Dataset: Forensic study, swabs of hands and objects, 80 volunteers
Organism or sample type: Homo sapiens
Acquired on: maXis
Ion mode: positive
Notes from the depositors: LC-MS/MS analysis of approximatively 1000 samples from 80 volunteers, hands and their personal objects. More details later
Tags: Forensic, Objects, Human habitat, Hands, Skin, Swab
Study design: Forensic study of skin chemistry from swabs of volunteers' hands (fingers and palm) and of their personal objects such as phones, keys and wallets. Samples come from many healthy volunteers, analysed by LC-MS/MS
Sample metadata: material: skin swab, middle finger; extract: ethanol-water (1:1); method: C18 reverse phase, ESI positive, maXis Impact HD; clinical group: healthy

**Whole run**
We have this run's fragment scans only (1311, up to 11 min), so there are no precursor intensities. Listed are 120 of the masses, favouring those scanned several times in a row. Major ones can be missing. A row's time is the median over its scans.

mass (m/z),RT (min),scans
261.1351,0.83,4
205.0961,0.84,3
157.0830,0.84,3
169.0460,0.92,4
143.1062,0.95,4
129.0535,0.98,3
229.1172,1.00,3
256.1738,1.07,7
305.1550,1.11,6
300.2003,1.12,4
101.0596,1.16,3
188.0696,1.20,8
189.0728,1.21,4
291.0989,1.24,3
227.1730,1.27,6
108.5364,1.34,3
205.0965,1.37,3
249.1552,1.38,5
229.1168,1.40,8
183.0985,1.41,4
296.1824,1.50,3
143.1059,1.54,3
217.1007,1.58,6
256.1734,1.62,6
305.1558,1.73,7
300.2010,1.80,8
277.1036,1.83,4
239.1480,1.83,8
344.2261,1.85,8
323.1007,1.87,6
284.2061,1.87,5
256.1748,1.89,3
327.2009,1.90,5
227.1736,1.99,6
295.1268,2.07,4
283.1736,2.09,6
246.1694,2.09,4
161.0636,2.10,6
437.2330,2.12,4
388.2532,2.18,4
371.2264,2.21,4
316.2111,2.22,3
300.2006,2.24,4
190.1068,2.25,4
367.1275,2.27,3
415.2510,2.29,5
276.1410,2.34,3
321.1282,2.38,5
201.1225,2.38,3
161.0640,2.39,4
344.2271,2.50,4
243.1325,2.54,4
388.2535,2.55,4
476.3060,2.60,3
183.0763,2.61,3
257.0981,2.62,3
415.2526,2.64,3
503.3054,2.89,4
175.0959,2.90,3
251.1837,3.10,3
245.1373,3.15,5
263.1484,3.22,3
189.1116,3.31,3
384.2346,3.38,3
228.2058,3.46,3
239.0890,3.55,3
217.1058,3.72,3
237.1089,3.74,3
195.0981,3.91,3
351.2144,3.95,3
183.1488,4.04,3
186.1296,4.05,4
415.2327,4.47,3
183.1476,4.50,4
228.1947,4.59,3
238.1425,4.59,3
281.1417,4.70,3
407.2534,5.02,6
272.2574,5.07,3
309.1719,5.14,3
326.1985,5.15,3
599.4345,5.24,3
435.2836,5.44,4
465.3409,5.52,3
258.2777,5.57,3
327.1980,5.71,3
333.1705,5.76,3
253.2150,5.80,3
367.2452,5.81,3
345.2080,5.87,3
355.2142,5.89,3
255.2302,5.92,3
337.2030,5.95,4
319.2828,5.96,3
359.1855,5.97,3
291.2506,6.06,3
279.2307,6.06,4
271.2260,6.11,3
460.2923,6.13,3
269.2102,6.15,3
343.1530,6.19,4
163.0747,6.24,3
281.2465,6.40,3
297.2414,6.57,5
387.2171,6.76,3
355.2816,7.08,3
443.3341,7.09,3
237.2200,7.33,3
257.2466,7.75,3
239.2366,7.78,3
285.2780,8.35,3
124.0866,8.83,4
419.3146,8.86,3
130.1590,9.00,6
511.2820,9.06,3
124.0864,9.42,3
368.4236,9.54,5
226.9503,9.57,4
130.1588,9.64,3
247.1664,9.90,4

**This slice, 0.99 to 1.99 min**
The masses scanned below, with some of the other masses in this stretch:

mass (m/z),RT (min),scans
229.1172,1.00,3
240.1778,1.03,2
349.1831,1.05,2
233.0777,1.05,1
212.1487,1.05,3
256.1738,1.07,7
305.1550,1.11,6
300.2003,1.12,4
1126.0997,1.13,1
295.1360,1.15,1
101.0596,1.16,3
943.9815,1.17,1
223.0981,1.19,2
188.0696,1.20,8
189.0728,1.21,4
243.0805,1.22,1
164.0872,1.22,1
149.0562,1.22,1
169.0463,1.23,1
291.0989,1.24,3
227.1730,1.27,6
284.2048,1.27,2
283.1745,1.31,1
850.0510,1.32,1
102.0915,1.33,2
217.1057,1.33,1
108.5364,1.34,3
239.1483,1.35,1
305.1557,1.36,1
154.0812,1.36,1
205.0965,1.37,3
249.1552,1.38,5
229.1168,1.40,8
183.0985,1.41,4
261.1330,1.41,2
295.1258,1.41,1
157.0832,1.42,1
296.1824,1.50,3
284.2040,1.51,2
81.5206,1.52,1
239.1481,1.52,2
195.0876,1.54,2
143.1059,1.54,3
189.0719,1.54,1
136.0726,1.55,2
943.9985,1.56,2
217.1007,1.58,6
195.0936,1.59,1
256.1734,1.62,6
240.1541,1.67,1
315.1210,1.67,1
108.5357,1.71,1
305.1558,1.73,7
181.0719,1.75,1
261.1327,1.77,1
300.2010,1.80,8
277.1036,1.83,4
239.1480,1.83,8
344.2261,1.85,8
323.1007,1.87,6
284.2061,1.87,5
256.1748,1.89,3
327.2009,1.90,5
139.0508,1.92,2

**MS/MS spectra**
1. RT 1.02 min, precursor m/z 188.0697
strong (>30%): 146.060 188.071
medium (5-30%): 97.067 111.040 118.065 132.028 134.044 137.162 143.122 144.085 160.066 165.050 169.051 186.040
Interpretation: The ion is C11H10NO2+.

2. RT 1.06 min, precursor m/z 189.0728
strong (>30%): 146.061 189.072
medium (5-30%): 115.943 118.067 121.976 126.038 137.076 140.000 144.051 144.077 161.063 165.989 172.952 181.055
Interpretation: Ion formula probably C11H10NO2+. What was isolated is the M+1 isotope of that ion.

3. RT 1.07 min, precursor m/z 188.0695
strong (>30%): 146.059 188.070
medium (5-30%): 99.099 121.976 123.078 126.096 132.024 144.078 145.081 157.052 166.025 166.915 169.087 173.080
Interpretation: Ion formula probably C11H10NO2+. Some main peaks are unassigned, so the spectrum may be mixed.

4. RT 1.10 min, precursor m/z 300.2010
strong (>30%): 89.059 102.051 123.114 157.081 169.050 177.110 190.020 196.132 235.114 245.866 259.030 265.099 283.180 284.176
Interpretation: Ion formula probably C12H30NO7+. This spectrum alone may not be enough to confirm it. Some main peaks are unassigned, so the spectrum may be mixed.

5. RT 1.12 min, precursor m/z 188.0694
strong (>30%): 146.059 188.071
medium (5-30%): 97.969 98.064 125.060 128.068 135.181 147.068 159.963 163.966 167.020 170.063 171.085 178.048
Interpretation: Ion formula probably C11H10NO2+.

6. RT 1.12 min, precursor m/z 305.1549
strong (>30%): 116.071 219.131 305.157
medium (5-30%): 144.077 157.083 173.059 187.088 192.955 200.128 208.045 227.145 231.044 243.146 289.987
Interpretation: By mass alone: 116.071 C5H10NO2+.

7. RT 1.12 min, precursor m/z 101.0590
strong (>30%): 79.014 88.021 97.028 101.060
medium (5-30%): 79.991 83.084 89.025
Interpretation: Ion formula probably C5H9O2+. A better scan would help confirm this. Some main peaks are unassigned, so the spectrum may be mixed.

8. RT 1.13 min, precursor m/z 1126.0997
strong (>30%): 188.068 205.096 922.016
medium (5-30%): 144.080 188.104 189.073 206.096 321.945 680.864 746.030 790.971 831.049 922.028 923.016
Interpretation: Losses from the precursor: C8H13NO5 to 923.016. By mass alone: 144.080 C10H10N+.

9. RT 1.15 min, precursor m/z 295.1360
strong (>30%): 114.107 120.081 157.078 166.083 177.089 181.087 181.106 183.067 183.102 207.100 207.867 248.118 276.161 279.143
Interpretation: No confident match or formula.

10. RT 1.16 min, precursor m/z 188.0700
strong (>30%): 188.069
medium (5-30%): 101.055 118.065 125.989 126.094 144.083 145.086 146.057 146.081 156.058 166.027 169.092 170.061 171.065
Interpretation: The ion is C11H10NO2+.

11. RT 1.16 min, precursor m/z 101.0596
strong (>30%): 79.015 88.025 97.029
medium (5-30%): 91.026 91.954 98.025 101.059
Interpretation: Ion formula probably C5H9O2+. A better scan would help confirm this. Some main peaks are unassigned, so the spectrum may be mixed.

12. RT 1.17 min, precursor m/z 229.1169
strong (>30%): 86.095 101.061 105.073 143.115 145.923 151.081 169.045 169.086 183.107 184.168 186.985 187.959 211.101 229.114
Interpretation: Ion formula probably C10H17N2O4+. A better scan would help confirm this. Some main peaks are unassigned, so the spectrum may be mixed.

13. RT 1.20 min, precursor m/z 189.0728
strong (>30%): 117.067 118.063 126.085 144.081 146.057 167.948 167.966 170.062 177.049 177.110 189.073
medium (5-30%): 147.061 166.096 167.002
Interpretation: Unassigned.

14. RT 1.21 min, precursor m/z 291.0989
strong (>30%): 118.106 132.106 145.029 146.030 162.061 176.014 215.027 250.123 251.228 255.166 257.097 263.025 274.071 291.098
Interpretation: Losses from the precursor: NH3 to 274.071.

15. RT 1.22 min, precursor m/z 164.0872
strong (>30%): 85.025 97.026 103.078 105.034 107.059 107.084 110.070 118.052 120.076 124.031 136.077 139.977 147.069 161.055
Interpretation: Unknown.

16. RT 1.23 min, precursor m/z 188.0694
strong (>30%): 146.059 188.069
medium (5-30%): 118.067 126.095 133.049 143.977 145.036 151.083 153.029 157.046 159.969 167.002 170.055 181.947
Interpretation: Ion formula probably C11H10NO2+.

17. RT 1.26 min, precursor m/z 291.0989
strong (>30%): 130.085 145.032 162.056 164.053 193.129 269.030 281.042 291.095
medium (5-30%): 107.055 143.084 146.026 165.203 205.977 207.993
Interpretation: Losses from the precursor: C5H7NO3 to 162.056.

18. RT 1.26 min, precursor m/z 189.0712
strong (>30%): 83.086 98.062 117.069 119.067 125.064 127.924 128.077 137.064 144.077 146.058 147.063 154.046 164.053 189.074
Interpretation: By mass alone: 117.069 C9H9+, 83.086 C6H11+.

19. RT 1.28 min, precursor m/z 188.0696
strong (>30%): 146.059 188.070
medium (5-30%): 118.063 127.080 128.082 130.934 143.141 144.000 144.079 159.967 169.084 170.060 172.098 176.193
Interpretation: The ion is C11H10NO2+.

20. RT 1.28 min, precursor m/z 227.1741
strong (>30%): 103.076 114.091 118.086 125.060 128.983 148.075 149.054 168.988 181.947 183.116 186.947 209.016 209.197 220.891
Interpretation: The ion at 114.091 would be the monomer if this is a proton-bound dimer. By mass alone: 125.060 C7H9O2+, 118.086 C5H12NO2+, 103.076 C5H11O2+.

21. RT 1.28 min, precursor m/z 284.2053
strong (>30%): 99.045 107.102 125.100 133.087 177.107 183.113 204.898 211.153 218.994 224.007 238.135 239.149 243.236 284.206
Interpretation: Ion formula probably C12H30NO6+. This spectrum alone may not be enough to confirm it.

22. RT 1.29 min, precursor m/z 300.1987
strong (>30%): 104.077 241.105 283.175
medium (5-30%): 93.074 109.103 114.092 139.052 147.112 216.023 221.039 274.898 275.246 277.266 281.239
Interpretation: By mass alone: 147.112 C6H15N2O2+.

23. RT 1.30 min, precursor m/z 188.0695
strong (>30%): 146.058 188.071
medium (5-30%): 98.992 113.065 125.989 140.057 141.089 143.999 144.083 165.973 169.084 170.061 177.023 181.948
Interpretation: Ion formula probably C11H10NO2+.

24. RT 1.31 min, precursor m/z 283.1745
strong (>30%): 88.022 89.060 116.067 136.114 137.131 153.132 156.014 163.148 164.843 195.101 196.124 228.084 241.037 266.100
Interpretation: By mass alone: 89.060 C4H9O2+. Possible markers: 89.060 (polyethylene glycol unit).

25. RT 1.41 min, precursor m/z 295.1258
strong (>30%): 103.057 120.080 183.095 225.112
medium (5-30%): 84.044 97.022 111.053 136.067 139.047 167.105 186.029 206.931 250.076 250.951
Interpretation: By mass alone: 120.080 C8H10N+, 84.044 C4H6NO+. Possible markers: 120.080 (phenylalanine immonium), 84.044 (glutamate or glutamine fragment).

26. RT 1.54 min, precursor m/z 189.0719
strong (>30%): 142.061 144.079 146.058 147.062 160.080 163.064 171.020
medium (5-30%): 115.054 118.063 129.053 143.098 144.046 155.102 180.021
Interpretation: Losses from the precursor: C2H2O to 147.062. By mass alone: 115.054 C9H7+.

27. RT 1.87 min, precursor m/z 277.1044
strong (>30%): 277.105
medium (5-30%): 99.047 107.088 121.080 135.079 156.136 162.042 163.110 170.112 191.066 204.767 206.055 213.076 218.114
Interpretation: Ion formula probably C10H22KO6+. Another ion of the same compound would help confirm this. Some main peaks are unassigned, so the spectrum may be mixed.

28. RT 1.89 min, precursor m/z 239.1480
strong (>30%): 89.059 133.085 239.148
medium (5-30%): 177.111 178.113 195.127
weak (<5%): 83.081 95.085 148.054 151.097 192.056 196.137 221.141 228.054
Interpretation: Likely pentaethylene glycol, OCCOCCOCCOCCOCCO or a close isomer (C10H22O6, [M+H]+).
Fragment ions: m/z 89.059 C4H9O2+ loss of C6H14O4; m/z 95.085 C7H11+; m/z 133.085 C6H13O3+ loss of C4H10O3; m/z 151.097 C6H15O4+ loss of C4H8O2; m/z 177.111 C8H17O4+ loss of C2H6O2; m/z 239.148 precursor
Candidates for C10H22O6 [M+H]+, with the chance of each: pentaethylene glycol, OCCOCCOCCOCCOCCO: 0.43; 4-[2-[2-(2-hydroxyethoxy)ethoxy]ethoxy]butane-1,3-diol, OCCOCCOCCOCC(O)CCO: 0.03; other: 0.54

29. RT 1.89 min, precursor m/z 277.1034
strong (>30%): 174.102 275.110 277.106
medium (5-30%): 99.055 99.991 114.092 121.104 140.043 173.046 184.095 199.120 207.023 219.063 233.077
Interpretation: Elutes with scan 28, and the two masses fit one molecule, C10H22O6, as [M+H]+ there and [M+K]+ here. That would make the ion C10H22KO6+.

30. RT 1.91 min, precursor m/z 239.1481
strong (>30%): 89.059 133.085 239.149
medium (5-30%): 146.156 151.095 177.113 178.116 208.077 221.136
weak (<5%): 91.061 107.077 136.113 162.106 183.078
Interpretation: [M+H]+ of C10H22O6; a weak lead is pentaethylene glycol, OCCOCCOCCOCCOCCO or something close to it. A better scan would help confirm this.
Fragment ions: m/z 89.059 C4H9O2+ loss of C6H14O4; m/z 133.085 C6H13O3+ loss of C4H10O3; m/z 177.113 C8H17O4+ loss of C2H6O2; m/z 221.136 C10H21O5+ loss of H2O; m/z 239.149 precursor
Candidates for C10H22O6 [M+H]+, with the chance of each: pentaethylene glycol, OCCOCCOCCOCCOCCO: 0.35; other: 0.65

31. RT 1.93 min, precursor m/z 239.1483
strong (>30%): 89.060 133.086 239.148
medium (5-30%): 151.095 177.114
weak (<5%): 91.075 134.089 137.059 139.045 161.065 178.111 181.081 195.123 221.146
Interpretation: [M+H]+ of C10H22O6; a weak lead is pentaethylene glycol, OCCOCCOCCOCCOCCO or something close to it. A better scan would help confirm this.
Fragment ions: m/z 89.060 C4H9O2+ loss of C6H14O4; m/z 91.075 C4H11O2+ loss of C6H12O4; m/z 133.086 C6H13O3+ loss of C4H10O3; m/z 137.059 C8H9O2+; m/z 151.095 C6H15O4+ loss of C4H8O2; m/z 195.123 C8H19O5+ loss of C2H4O; m/z 239.148 precursor
Candidates for C10H22O6 [M+H]+, with the chance of each: pentaethylene glycol, OCCOCCOCCOCCOCCO: 0.35; other: 0.65

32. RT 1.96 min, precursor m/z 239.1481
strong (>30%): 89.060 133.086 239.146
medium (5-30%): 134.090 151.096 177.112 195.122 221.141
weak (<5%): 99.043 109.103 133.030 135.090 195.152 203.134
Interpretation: [M+H]+ of C10H22O6, probably pentaethylene glycol, OCCOCCOCCOCCOCCO. Likely class: Organooxygen compounds.
Fragment ions: m/z 89.060 C4H9O2+ (piece *CCOCCO); m/z 99.043 C5H7O2+; m/z 133.086 C6H13O3+ (piece *CCOCCOCCO); m/z 151.096 C6H15O4+ (piece *OCCOCCOCCO); m/z 177.112 C8H17O4+ (piece *CCOCCOCCOCCO); m/z 195.122 C8H19O5+ loss of C2H4O; m/z 239.146 precursor
Candidates for C10H22O6 [M+H]+, with the chance of each: pentaethylene glycol, OCCOCCOCCOCCOCCO: 0.90; other: 0.10

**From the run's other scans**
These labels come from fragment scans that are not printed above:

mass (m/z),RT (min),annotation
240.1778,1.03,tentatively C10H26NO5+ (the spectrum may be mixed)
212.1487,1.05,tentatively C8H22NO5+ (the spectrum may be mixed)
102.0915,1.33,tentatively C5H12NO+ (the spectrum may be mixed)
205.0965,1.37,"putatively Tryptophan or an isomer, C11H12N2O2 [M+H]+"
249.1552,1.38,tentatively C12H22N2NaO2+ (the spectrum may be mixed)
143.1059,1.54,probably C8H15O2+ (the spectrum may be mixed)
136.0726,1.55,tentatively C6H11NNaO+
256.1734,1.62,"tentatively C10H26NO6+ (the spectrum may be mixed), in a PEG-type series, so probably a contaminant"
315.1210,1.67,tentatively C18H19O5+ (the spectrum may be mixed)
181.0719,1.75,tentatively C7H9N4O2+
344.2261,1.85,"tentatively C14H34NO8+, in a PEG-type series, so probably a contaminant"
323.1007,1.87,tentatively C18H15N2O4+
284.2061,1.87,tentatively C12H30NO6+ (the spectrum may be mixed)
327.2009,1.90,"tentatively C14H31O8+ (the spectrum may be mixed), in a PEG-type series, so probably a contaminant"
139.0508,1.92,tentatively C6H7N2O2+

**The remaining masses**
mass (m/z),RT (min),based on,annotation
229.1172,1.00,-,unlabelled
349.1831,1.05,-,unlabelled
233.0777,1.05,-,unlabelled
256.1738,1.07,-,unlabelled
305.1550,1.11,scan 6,unlabelled
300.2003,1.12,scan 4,tentatively C12H30NO7+ (the spectrum may be mixed)
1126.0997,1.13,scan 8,unlabelled
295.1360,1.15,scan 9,unlabelled
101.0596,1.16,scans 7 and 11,tentatively C5H9O2+ (the spectrum may be mixed)
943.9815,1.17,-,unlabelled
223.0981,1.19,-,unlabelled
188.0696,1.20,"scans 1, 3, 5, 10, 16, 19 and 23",probably C11H10NO2+
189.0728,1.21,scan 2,perhaps an isotope peak of C11H10NO2+
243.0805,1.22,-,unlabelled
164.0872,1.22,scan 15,unlabelled
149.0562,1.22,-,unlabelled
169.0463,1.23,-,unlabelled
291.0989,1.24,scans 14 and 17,unlabelled
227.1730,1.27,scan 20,unlabelled
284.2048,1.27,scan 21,tentatively C12H30NO6+
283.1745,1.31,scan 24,unlabelled
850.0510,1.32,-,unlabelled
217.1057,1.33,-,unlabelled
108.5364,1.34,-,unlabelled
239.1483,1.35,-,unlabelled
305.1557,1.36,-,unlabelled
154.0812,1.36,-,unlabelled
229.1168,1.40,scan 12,tentatively C10H17N2O4+ (the spectrum may be mixed)
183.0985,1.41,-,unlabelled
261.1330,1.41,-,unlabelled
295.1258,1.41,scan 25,unlabelled
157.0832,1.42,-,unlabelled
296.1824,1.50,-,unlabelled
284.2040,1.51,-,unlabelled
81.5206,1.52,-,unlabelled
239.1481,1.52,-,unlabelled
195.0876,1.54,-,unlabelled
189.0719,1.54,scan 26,unlabelled
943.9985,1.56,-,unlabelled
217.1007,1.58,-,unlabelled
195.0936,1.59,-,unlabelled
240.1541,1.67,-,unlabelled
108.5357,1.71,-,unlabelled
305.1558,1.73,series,"probably an ethoxylated polymer, in a series with steps of C2H4O"
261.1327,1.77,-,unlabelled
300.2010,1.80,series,"probably an ethoxylated polymer, in a series with steps of C2H4O"
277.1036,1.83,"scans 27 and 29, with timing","probably [M+K]+ of the molecule that gives 239.1480 (likely pentaethylene glycol or an isomer), usually a lab contaminant"
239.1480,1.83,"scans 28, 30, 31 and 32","likely pentaethylene glycol or an isomer, C10H22O6 [M+H]+, usually a lab contaminant"
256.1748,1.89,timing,"probably [M+NH4]+ of the molecule that gives 239.1480 (likely pentaethylene glycol or an isomer), usually a lab contaminant"

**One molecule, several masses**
- At 1.83 min, 3 masses probably come from one molecule, likely pentaethylene glycol or an isomer (C10H22O6), usually a lab contaminant: 239.1480 [M+H]+, 256.1748 [M+NH4]+ and 277.1036 [M+K]+.